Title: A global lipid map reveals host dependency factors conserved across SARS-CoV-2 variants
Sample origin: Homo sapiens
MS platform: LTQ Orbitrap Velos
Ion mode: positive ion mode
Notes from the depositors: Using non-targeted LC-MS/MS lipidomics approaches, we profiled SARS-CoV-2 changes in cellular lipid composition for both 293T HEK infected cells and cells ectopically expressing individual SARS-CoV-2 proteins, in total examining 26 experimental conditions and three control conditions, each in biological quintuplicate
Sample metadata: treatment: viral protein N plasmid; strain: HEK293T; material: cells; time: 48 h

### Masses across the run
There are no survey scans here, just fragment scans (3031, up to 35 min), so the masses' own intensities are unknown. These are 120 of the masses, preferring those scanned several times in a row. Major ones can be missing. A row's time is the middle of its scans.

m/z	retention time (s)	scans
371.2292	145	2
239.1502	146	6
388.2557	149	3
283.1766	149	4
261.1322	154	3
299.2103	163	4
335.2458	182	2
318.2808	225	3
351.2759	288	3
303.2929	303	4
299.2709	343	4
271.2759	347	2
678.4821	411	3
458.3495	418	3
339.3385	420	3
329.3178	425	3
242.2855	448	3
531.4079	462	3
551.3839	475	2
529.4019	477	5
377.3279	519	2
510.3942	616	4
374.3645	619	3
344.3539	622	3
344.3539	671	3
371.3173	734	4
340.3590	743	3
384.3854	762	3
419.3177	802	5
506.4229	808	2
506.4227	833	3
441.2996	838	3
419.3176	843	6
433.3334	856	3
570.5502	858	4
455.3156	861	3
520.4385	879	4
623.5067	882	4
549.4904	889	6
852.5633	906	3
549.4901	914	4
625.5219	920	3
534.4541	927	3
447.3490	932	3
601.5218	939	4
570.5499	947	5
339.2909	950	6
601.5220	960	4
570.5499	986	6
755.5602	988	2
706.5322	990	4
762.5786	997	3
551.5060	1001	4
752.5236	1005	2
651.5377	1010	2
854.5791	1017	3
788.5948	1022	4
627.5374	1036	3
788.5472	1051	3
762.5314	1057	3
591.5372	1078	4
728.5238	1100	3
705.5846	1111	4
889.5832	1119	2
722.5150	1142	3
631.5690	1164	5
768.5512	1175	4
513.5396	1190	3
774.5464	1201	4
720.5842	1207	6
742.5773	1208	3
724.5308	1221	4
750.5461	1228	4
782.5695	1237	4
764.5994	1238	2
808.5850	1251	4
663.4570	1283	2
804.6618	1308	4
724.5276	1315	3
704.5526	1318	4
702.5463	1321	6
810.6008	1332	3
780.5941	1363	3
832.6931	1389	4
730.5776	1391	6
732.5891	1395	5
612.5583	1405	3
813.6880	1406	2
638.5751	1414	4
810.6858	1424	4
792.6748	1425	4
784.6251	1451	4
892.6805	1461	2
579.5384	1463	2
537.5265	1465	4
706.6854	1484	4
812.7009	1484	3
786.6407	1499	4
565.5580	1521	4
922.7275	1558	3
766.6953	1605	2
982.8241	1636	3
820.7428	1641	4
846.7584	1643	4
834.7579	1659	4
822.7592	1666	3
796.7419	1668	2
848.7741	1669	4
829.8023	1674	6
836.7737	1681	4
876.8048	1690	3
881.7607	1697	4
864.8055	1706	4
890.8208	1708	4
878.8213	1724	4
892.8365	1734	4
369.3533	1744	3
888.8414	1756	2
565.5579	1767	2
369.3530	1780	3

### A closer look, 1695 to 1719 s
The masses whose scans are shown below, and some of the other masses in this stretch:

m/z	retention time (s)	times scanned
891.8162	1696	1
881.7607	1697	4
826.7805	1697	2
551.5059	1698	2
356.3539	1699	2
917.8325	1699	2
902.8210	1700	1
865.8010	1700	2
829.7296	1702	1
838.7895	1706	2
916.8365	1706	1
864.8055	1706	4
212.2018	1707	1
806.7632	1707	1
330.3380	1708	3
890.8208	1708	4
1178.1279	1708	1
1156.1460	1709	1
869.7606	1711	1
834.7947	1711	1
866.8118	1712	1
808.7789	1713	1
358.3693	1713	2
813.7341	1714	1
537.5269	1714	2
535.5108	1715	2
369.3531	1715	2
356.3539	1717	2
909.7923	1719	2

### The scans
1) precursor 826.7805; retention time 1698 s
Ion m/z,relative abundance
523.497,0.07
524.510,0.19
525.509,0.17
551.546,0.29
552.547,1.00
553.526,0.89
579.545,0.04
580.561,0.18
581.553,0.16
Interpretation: Ion formula probably C51H102NO6+. The selected precursor is its M+2 isotope peak.

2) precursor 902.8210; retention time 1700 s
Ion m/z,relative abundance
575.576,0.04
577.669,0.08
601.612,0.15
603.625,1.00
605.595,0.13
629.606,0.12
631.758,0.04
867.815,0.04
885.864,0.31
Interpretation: Ion formula probably C57H108NO6+.

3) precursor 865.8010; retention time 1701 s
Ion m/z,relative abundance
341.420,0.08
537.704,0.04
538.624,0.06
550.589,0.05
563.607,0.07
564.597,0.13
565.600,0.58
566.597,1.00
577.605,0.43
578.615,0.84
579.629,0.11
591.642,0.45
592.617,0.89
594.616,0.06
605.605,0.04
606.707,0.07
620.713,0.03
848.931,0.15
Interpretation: Ion formula probably C53H105N2O6+. This scan alone may not settle the call.

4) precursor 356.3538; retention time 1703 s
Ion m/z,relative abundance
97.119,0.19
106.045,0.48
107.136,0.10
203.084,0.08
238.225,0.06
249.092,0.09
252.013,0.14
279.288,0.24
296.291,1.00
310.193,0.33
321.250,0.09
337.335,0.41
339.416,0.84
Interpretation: Composition C22H46NO2+; not identified further.

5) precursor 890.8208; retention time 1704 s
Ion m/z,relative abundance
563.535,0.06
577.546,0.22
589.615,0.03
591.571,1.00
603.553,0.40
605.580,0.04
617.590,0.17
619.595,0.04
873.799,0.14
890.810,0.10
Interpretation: Composition C56H108NO6+; not identified further. This scan alone may not settle the call.

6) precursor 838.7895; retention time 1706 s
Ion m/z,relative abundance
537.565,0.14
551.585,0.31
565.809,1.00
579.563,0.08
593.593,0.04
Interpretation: Composition C52H104NO6+; not identified further. This scan alone may not settle the call. Much of the strong signal is not assigned to this ion.

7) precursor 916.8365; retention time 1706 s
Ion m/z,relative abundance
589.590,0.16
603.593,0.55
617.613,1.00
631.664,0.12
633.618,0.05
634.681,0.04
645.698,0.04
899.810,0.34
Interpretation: Ion formula probably C58H110NO6+. (p = 0.72).
Peak formulas, by exact mass:
  899.810 C58H107O6+

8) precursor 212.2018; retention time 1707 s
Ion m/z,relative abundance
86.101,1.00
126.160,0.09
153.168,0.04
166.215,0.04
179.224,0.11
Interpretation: Ion formula probably C13H26NO+. Much of the strong signal is not assigned to this ion.

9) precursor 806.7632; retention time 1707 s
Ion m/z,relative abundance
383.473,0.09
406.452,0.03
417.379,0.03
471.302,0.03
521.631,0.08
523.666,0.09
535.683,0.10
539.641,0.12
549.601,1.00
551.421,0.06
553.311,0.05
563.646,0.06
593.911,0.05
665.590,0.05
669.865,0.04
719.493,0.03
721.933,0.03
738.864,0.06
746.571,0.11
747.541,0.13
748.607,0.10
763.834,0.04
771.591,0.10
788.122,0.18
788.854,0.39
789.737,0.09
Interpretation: Ion formula probably C51H100NO5+.

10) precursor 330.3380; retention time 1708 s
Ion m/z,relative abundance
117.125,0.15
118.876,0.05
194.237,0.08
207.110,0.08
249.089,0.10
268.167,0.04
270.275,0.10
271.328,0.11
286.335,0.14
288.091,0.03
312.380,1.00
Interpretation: Ion formula probably C20H44NO2+. Much of the strong signal is not assigned to this ion.

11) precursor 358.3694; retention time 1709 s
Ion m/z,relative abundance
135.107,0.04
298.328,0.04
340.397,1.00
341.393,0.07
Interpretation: Composition C22H48NO2+; not identified further. This scan alone may not settle the call. Much of the strong signal is not assigned to this ion.

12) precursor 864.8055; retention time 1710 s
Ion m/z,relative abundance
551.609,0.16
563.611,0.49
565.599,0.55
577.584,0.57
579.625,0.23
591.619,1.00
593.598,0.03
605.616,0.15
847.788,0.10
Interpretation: Ion formula probably C54H106NO6+.

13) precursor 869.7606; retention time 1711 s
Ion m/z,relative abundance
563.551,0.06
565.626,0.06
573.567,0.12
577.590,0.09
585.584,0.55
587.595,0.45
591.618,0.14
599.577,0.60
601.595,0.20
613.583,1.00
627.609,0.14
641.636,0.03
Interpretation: Ion formula probably C56H101O6+. This scan alone may not settle the call.

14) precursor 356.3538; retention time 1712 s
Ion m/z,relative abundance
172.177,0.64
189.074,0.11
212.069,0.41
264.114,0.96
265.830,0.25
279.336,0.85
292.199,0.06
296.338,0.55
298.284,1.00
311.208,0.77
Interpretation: Ion formula probably C22H46NO2+.

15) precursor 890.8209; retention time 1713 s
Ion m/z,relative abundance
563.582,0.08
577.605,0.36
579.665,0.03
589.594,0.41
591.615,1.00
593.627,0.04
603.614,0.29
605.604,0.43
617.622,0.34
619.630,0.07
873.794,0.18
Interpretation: Composition C56H108NO6+; not identified further. This scan alone may not settle the call.

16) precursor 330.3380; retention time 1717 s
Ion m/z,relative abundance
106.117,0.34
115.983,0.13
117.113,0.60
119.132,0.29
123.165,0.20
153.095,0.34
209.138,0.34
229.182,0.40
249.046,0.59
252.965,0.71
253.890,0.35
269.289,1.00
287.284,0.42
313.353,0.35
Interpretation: Ion formula probably C20H44NO2+. Much of the strong signal is not assigned to this ion.

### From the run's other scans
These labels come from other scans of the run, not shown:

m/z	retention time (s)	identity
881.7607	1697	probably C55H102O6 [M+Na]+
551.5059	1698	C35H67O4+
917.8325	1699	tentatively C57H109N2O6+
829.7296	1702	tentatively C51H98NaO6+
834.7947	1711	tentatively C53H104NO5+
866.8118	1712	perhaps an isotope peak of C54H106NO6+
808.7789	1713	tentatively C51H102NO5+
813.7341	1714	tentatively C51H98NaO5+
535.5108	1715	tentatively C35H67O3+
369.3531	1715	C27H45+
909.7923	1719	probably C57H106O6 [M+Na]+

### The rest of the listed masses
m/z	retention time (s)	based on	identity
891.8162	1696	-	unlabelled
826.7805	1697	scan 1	perhaps an isotope peak of C51H102NO6+
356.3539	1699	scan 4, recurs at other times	probably C22H46NO2+ (perhaps background, or a peak's tail)
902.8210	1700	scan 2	tentatively C57H108NO6+
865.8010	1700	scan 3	tentatively C53H105N2O6+
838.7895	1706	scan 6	probably C52H104NO6+ (the spectrum may be mixed)
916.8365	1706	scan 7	tentatively C58H110NO6+
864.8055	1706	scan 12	tentatively C54H106NO6+
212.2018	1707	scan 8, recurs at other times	tentatively C13H26NO+ (the spectrum may be mixed) (perhaps background, or a peak's tail)
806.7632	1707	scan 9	tentatively C51H100NO5+
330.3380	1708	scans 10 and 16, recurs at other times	tentatively C20H44NO2+ (the spectrum may be mixed) (perhaps background, or a peak's tail)
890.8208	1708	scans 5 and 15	probably C56H108NO6+
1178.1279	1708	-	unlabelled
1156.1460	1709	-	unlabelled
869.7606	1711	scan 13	tentatively C56H101O6+
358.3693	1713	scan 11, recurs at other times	probably C22H48NO2+ (the spectrum may be mixed) (perhaps background, or a peak's tail)
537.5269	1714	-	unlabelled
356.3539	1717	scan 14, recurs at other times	tentatively C22H46NO2+ (perhaps background, or a peak's tail)